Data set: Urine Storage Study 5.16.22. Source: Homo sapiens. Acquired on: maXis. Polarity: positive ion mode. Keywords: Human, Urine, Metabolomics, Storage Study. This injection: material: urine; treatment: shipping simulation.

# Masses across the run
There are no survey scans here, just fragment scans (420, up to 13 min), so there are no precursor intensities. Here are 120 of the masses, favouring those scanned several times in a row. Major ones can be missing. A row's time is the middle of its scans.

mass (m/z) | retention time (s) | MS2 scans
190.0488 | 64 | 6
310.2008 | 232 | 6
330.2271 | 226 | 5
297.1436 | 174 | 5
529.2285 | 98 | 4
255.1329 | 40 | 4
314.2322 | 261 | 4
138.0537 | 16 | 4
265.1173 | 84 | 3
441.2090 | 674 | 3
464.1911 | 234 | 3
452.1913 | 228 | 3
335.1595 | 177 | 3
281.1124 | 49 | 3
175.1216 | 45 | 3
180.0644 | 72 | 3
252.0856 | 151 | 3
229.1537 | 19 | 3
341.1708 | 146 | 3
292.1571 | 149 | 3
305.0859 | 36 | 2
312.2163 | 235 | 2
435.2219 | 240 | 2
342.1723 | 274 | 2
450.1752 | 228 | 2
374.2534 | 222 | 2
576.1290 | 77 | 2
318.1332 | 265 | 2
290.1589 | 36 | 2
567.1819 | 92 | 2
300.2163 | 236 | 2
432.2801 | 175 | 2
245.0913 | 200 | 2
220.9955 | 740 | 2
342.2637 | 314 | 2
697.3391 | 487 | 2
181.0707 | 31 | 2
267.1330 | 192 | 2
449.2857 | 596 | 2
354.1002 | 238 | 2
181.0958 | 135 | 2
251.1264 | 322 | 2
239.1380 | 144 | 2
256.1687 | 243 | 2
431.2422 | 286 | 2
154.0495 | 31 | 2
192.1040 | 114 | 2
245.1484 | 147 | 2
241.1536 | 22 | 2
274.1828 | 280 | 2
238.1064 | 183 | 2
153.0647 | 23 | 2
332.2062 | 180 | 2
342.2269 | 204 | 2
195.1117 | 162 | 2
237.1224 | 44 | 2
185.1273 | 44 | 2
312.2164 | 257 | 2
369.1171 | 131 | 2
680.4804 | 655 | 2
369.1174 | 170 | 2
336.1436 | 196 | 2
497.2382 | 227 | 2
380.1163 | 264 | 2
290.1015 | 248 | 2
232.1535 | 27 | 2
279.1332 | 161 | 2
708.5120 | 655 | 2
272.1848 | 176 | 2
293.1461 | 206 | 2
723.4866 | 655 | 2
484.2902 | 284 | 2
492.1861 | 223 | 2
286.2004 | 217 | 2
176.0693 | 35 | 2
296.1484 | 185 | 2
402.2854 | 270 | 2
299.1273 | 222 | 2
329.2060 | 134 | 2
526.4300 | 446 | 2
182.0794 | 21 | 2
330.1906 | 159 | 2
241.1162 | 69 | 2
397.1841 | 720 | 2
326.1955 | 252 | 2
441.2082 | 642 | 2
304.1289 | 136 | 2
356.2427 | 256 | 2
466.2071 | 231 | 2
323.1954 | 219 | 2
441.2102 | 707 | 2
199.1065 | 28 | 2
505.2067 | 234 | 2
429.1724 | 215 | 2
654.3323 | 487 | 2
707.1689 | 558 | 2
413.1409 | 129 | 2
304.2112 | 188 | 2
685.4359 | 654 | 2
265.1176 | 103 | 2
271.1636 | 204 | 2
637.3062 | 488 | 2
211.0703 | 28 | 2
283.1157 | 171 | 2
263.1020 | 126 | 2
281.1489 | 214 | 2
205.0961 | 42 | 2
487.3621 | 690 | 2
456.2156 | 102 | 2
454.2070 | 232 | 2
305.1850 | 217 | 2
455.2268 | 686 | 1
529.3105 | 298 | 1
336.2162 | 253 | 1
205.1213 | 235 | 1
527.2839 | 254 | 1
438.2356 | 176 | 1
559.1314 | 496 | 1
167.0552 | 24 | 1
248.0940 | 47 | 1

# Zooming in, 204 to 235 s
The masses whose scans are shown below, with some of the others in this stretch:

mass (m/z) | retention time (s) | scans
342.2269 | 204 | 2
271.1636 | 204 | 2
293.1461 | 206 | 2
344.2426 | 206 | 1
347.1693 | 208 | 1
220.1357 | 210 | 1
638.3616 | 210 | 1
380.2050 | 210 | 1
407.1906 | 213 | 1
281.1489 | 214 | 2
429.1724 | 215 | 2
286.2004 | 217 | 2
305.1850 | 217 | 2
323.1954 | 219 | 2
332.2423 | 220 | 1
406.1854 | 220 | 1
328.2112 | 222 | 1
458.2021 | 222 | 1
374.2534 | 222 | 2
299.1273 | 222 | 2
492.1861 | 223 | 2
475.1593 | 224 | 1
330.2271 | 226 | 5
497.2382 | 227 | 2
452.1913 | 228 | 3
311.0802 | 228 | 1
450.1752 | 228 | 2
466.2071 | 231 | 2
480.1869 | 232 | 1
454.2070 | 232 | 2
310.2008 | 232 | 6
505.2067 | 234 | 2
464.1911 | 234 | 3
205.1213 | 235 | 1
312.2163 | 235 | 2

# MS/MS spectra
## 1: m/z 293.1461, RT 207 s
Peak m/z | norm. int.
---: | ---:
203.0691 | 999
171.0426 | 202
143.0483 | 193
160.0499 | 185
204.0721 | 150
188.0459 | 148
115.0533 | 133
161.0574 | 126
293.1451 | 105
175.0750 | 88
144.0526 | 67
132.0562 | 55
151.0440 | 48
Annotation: Ion C13H22N2NaO4+, likely [M+Na]+ of C13H22N2O4; structure open. This scan alone may not settle the call. Estimated probability 0.90.
Fragment ions: 115.0533: C9H7+; 143.0483: C10H7O+; 160.0499: C10H8O2+•; 161.0574: C10H9O2+; 293.1451: precursor

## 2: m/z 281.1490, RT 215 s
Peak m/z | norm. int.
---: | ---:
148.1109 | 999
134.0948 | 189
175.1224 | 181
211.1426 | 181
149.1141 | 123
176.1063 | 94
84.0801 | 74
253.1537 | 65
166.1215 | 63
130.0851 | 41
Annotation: Ion C14H21N2O4+, likely [M+H]+ of C14H20N2O4; structure open. Estimated probability 0.82.
Fragment ions: 84.0801: C5H10N+; 130.0851: C6H12NO2+; 134.0948: C9H12N+; 148.1109: C10H14N+; 166.1215: C10H16NO+; 175.1224: C11H15N2+; 176.1063: C11H14NO+; 211.1426: C11H19N2O2+; 253.1537: C13H21N2O3+
Candidates for C14H20N2O4 [M+H]+, with the chance of each: 17% CC(=O)NC(CCCCn1c(C)ccc1C=O)C(=O)O (in silico); 83% other

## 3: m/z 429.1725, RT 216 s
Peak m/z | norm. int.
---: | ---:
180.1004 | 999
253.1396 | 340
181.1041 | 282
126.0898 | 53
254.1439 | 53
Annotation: The ion is C18H30NaO10+. This scan alone may not settle the call.

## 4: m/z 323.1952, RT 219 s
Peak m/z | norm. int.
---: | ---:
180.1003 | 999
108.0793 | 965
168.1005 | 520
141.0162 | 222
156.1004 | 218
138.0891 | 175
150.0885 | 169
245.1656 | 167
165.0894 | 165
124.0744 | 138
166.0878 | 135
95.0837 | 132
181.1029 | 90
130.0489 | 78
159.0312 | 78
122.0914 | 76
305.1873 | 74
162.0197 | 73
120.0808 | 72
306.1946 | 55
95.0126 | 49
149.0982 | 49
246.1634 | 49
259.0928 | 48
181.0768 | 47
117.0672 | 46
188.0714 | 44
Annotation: Best ion formula, uncertain: C17H27N2O4+. Estimated probability 0.64.
Fragment ions: 95.0126: C5H3O2+; 95.0837: C7H11+; 108.0793: C7H10N+; 124.0744: C7H10NO+; 130.0489: C5H8NO3+; 138.0891: C8H12NO+; 141.0162: C6H5O4+; 156.1004: C8H14NO2+; 165.0894: C10H13O2+; 168.1005: C9H14NO2+; 180.1003: C10H14NO2+

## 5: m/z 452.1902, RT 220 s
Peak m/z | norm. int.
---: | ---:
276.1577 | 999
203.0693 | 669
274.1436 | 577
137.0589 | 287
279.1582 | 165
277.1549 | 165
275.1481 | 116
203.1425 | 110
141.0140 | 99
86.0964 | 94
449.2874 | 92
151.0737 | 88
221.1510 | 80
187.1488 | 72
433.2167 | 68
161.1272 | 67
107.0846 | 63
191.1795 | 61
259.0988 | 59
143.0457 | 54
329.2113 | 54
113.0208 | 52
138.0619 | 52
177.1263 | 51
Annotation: Best ion formula, uncertain: C22H30NO9+. Estimated probability 0.90. Likely class: Organooxygen compounds. This scan alone may not settle the call.
Fragment ions: 86.0964: C5H12N+; 107.0846: C8H11+; 137.0589: C8H9O2+; 151.0737: C9H11O2+; 177.1263: C12H17O+; 203.0693: C12H11O3+; 221.1510: C14H21O2+; 259.0988: C8H19O9+; 276.1577: C16H22NO3+; 277.1549: C20H21O+

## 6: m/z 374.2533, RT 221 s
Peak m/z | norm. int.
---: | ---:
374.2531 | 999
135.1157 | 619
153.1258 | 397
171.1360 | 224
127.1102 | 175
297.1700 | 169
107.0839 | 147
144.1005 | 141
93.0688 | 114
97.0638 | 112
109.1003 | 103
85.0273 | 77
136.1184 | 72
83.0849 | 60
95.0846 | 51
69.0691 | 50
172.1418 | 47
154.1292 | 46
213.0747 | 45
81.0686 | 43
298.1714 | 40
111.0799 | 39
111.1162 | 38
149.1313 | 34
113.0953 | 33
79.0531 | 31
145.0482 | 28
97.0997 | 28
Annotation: By mass alone: 149.1313 C11H17+, 135.1157 C10H15+, 111.1162 C8H15+, 111.0799 C7H11O+, 109.1003 C8H13+, 107.0839 C8H11+, 95.0846 C7H11+, 93.0688 C7H9+, 85.0273 C4H5O2+, 83.0849 C6H11+, 81.0686 C6H9+, 69.0691 C5H9+.

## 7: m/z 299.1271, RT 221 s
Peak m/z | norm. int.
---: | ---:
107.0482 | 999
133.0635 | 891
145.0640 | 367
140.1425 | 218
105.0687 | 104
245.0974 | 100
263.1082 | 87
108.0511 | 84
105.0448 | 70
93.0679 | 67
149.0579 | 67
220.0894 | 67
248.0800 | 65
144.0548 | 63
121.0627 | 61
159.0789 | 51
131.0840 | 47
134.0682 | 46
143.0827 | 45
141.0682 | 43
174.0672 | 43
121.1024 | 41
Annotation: [M+H]+ of C18H18O4, probably Enterolactone, O=C1OCC(Cc2cccc(O)c2)C1Cc1cccc(O)c1. Estimated probability 0.86. Likely class: Furanoid lignans.
Fragment ions: 93.0679: C7H9+; 105.0687: C8H9+; 107.0482: C7H7O+ (piece *Cc1cccc(O)c1); 121.0627: C8H9O+; 131.0840: C10H11+; 133.0635: C9H9O+; 141.0682: C11H9+; 145.0640: C10H9O+; 149.0579: C9H9O2+; 159.0789: C11H11O+
Candidates for C18H18O4 [M+H]+, with the chance of each: 86% Enterolactone, O=C1OCC(Cc2cccc(O)c2)C1Cc1cccc(O)c1; 14% other

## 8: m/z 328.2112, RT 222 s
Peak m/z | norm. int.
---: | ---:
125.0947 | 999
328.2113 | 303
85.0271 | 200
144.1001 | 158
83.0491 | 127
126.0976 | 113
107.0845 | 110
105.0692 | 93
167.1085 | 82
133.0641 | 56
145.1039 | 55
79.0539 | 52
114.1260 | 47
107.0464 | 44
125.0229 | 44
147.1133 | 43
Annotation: Best ion formula, uncertain: C17H30NO5+. Estimated probability 0.66.
Fragment ions: 79.0539: C6H7+; 83.0491: C5H7O+; 85.0271: C4H5O2+; 105.0692: C8H9+; 107.0845: C8H11+; 114.1260: C7H16N+; 125.0229: C6H5O3+; 125.0947: C8H13O+; 133.0641: C9H9O+; 144.1001: C7H14NO2+; 328.2113: precursor

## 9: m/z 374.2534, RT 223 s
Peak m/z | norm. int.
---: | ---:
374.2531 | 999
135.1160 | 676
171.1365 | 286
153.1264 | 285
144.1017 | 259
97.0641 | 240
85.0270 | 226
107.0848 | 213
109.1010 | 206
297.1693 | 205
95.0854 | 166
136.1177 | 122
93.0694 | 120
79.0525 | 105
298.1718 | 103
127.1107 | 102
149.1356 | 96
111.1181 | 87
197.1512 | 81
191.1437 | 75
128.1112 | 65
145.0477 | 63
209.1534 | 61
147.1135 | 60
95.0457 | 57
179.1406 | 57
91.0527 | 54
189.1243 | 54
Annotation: Ranked ion formulas (unconfirmed): C19H36NO6+, score 0.58. Under C19H36NO6+: assigned product ions: 197.1512 C12H21O2+, 189.1243 C13H17O+, 179.1406 C12H19O+, 171.1365 C10H19O2+, 153.1264 C10H17O+, 145.0477 C6H9O4+, 135.1160 C10H15+, 127.1107 C8H15O+, 109.1010 C8H13+, 107.0848 C8H11+, 97.0641 C6H9O+, 95.0854 C7H11+, 93.0694 C7H9+, 91.0527 C7H7+, 85.0270 C4H5O2+, 79.0525 C6H7+.

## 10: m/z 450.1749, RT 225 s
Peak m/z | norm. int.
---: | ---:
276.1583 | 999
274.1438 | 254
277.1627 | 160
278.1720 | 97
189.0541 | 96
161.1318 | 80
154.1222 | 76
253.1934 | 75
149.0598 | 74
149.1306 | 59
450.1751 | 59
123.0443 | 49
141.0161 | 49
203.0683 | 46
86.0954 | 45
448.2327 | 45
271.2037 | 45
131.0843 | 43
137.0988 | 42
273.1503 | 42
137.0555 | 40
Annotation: Ion C22H28NO9+, likely [M+H]+ of C22H27NO9; structure open. This scan alone may not settle the call. Estimated probability 0.89.
Fragment ions: 86.0954: C5H12N+; 131.0843: C10H11+; 141.0161: C6H5O4+; 149.1306: C11H17+; 161.1318: C12H17+; 203.0683: C12H11O3+; 253.1934: C19H25+; 271.2037: C19H27O+; 276.1583: C16H22NO3+; 278.1720: C16H24NO3+; 450.1751: precursor
Candidates for C22H27NO9 [M+H]+, with the chance of each: 14% O=C(O)C1OC(Oc2cc(C=CC=CC(=O)N3CCCCC3)ccc2O)C(O)C(O)C1O; 5% O=C(O)C1OC(Oc2ccc(C=CC=CC(=O)N3CCCCC3)cc2O)C(O)C(O)C1O (in silico); 81% other

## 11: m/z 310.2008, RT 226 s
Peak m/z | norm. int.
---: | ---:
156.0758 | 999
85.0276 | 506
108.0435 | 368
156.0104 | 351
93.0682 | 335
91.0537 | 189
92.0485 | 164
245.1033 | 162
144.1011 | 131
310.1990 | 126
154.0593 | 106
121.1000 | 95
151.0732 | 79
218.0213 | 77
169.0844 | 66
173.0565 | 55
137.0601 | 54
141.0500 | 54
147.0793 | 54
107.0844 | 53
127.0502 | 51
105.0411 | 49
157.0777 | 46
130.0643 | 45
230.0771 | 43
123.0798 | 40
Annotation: A weak lead: CAR 10:3, C17H27NO4, [M+H]+. Estimated probability 0.59.
Fragment ions: 85.0276: C4H5O2+; 91.0537: C7H7+; 92.0485: C6H6N+; 93.0682: C7H9+; 107.0844: C8H11+; 108.0435: C6H6NO+; 121.1000: C9H13+; 123.0798: C8H11O+; 130.0643: C9H8N+; 144.1011: C7H14NO2+; 147.0793: C10H11O+; 151.0732: C9H11O2+; 169.0844: C9H13O3+; 310.1990: precursor

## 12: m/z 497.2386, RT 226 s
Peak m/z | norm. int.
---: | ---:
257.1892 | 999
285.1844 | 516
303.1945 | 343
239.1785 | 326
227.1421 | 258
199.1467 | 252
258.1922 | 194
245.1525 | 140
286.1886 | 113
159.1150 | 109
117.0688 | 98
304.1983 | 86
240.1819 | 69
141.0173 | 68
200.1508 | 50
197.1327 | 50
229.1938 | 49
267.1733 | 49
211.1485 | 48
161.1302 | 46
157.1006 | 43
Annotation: Ion C25H37O10+, likely [M+H]+ of C25H36O10; structure open. Estimated probability 0.88.
Fragment ions: 117.0688: C9H9+; 141.0173: C6H5O4+; 157.1006: C12H13+; 159.1150: C12H15+; 161.1302: C12H17+; 199.1467: C15H19+; 227.1421: C16H19O+; 229.1938: C17H25+; 239.1785: C18H23+; 245.1525: C16H21O2+; 257.1892: C18H25O+; 267.1733: C19H23O+; 303.1945: C19H27O3+

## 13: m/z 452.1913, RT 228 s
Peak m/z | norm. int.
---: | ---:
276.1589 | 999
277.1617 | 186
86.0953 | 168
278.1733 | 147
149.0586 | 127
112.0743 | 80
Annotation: Ion C22H30NO9+, likely [M+H]+ of C22H29NO9; structure open.

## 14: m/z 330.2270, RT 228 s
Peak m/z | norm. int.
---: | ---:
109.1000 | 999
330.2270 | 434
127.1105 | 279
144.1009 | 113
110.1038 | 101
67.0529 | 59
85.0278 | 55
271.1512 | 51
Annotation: Ion C17H32NO5+, likely [M+H]+ of C17H31NO5; structure open. Estimated probability 0.89.
Fragment ions: 67.0529: C5H7+; 85.0278: C4H5O2+; 109.1000: C8H13+; 127.1105: C8H15O+; 144.1009: C7H14NO2+; 271.1512: C14H23O5+; 330.2270: precursor

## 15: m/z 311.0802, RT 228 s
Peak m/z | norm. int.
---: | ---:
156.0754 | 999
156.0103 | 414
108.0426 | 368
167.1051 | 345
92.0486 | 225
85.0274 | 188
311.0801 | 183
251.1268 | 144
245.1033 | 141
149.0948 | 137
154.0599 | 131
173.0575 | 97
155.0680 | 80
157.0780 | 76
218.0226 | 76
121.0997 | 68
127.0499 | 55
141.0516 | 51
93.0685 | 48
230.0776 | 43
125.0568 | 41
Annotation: [M+H]+ of C12H14N4O4S, probably Sulfadimethoxine, COc1cc(NS(=O)(=O)c2ccc(N)cc2)nc(OC)n1. Estimated probability 0.76. Likely class: Benzene and substituted derivatives.
Fragment ions: 85.0274: C4H5O2+; 92.0486: C6H6N+ (piece *c1ccc(N)cc1); 93.0685: C7H9+; 108.0426: C6H6NO+; 121.0997: C9H13+; 127.0499: C5H7N2O2+; 149.0948: C10H13O+; 154.0599: C6H8N3O2+ (piece *Nc1cc(OC)nc(OC)n1); 155.0680: C8H11O3+; 156.0103: C6H6NO2S+ (piece *S(=O)(=O)c1ccc(N)cc1); 156.0754: C6H10N3O2+ (piece *Nc1cc(OC)nc(OC)n1); 167.1051: C10H15O2+; 311.0801: precursor
Candidates for C12H14N4O4S [M+H]+, with the chance of each: 76% Sulfadimethoxine, COc1cc(NS(=O)(=O)c2ccc(N)cc2)nc(OC)n1; 9% sulphamoprine, COc1cc(OC)nc(NS(=O)(=O)c2ccc(N)cc2)n1; 5% Sulfadoxine, COc1ncnc(NS(=O)(=O)c2ccc(N)cc2)c1OC; 10% other

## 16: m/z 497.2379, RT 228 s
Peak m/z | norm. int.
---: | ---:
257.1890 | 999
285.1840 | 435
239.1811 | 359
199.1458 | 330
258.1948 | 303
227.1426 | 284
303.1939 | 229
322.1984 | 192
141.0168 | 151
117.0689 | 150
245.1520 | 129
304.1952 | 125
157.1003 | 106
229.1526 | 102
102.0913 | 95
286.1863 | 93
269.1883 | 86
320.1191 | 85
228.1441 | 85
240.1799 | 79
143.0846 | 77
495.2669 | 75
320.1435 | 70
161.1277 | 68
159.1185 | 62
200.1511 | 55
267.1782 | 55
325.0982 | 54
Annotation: Ion C25H37O10+, likely [M+H]+ of C25H36O10; structure open. Estimated probability 0.86.
Fragment ions: 117.0689: C9H9+; 141.0168: C6H5O4+; 143.0846: C11H11+; 157.1003: C12H13+; 199.1458: C15H19+; 245.1520: C16H21O2+; 257.1890: C18H25O+; 267.1782: C12H27O6+; 269.1883: C19H25O+; 285.1840: C19H25O2+; 303.1939: C19H27O3+

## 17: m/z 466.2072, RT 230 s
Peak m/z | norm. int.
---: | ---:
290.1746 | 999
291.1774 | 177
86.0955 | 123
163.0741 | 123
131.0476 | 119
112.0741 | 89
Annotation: Ion C23H32NO9+, likely [M+H]+ of C23H31NO9; structure open.

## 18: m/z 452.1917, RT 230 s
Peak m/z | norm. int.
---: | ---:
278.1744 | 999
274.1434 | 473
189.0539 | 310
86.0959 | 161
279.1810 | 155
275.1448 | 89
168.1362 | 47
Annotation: Best ion formula, uncertain: C22H30NO9+.

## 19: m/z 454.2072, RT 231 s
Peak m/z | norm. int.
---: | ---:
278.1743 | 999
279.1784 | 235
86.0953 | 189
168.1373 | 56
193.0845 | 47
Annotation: Ion C22H32NO9+, likely [M+H]+ of C22H31NO9; structure open.

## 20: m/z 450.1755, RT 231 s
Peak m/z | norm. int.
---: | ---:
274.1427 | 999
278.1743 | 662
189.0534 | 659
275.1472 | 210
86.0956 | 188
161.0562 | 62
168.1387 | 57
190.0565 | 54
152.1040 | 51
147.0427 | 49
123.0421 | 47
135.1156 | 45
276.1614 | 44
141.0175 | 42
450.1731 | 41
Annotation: Ion C22H28NO9+, likely [M+H]+ of C22H27NO9; structure open. This scan alone may not settle the call. Estimated probability 0.86.
Fragment ions: 86.0956: C5H12N+; 123.0421: C7H7O2+; 135.1156: C10H15+; 141.0175: C6H5O4+; 147.0427: C9H7O2+; 189.0534: C11H9O3+; 274.1427: C16H20NO3+; 450.1731: precursor
Candidates for C22H27NO9 [M+H]+, with the chance of each: 16% O=C(O)C1OC(Oc2cc(C=CC=CC(=O)N3CCCCC3)ccc2O)C(O)C(O)C1O; 6% O=C(O)C1OC(Oc2ccc(C=CC=CC(=O)N3CCCCC3)cc2O)C(O)C(O)C1O (in silico); 78% other

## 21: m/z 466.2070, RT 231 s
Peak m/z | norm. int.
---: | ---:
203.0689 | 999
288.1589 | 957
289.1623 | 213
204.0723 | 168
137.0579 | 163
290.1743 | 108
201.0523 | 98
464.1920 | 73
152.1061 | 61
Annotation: The ion is C23H32NO9+. This scan alone may not settle the call.

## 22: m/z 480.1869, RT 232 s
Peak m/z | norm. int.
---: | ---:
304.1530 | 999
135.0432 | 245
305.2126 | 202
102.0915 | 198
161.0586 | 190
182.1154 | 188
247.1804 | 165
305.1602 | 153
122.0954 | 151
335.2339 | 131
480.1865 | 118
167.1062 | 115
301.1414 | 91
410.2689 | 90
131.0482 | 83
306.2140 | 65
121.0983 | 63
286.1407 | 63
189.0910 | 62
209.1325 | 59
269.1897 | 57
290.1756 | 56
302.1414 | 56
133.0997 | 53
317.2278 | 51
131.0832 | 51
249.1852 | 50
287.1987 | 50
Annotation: Neutral losses: C6H8O6 to 304.1530. By mass alone: 133.0997 C10H13+, 122.0954 C8H12N+.

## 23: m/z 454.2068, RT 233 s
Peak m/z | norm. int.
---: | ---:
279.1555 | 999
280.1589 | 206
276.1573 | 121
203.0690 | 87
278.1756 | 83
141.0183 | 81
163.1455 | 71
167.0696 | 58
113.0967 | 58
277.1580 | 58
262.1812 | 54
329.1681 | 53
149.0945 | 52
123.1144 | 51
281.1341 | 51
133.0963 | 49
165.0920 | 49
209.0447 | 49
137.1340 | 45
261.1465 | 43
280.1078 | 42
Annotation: Ion C22H32NO9+, likely [M+H]+ of C22H31NO9; structure open. This scan alone may not settle the call. Estimated probability 0.81.
Fragment ions: 123.1144: C9H15+; 149.0945: C10H13O+; 163.1455: C12H19+; 167.0696: C9H11O3+; 203.0690: C12H11O3+; 261.1465: C16H21O3+; 276.1573: C16H22NO3+; 279.1555: C16H23O4+; 281.1341: C15H21O5+
Candidates for C22H31NO9 [M+H]+, with the chance of each: 9% O=C(O)C1OC(Oc2cc(CCCCC(=O)N3CCCCC3)ccc2O)C(O)C(O)C1O (in silico); 7% O=C(O)C1OC(Oc2ccc(CCCCC(=O)N3CCCCC3)cc2O)C(O)C(O)C1O (in silico); 84% other

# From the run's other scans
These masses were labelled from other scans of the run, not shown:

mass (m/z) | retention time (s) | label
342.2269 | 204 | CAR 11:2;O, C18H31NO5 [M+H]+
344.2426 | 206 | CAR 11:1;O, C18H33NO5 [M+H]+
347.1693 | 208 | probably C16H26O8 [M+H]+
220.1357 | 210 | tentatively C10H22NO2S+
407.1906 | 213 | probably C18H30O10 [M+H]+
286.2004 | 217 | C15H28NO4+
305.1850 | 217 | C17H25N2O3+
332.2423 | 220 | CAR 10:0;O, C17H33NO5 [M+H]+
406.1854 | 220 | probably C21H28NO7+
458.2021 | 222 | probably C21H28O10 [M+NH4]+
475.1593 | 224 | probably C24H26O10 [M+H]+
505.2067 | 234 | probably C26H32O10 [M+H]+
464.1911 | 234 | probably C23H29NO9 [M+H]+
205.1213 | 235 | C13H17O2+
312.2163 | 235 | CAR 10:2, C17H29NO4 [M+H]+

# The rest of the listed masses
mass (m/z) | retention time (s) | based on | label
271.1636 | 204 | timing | probably [M+H]+ of the molecule that gives 293.1461 (C13H22N2O4)
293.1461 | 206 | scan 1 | probably C13H22N2O4 [M+Na]+
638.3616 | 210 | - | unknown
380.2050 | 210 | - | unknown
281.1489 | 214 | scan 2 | probably C14H20N2O4 [M+H]+
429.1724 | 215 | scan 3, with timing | probably [M+Na]+ of the molecule that gives 407.1906 (C18H30O10)
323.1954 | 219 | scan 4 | tentatively C17H27N2O4+
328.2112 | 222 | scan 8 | tentatively C17H30NO5+
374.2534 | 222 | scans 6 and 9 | unknown
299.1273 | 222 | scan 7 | likely Enterolactone, C18H18O4 [M+H]+
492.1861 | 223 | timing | probably [M+NH4]+ of the molecule that gives 475.1593 (C24H26O10)
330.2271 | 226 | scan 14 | probably C17H31NO5 [M+H]+
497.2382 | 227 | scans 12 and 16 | probably C25H36O10 [M+H]+
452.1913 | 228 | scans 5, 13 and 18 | probably C22H29NO9 [M+H]+
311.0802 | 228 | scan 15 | likely Sulfadimethoxine, C12H14N4O4S [M+H]+, often an added standard
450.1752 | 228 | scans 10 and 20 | probably C22H27NO9 [M+H]+
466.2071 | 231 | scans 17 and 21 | probably C23H31NO9 [M+H]+
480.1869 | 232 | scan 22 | unknown
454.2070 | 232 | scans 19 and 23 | probably C22H31NO9 [M+H]+
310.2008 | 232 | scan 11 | tentatively CAR 10:3, C17H27NO4 [M+H]+

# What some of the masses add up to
- At 206 s, 2 masses probably come from one molecule, C13H22N2O4: 293.1461 [M+Na]+ and 271.1636 [M+H]+.
- At 213 s, 2 masses probably come from one molecule, C18H30O10: 407.1906 [M+H]+ and 429.1724 [M+Na]+.
- At 224 s, 2 masses probably come from one molecule, C24H26O10: 475.1593 [M+H]+ and 492.1861 [M+NH4]+.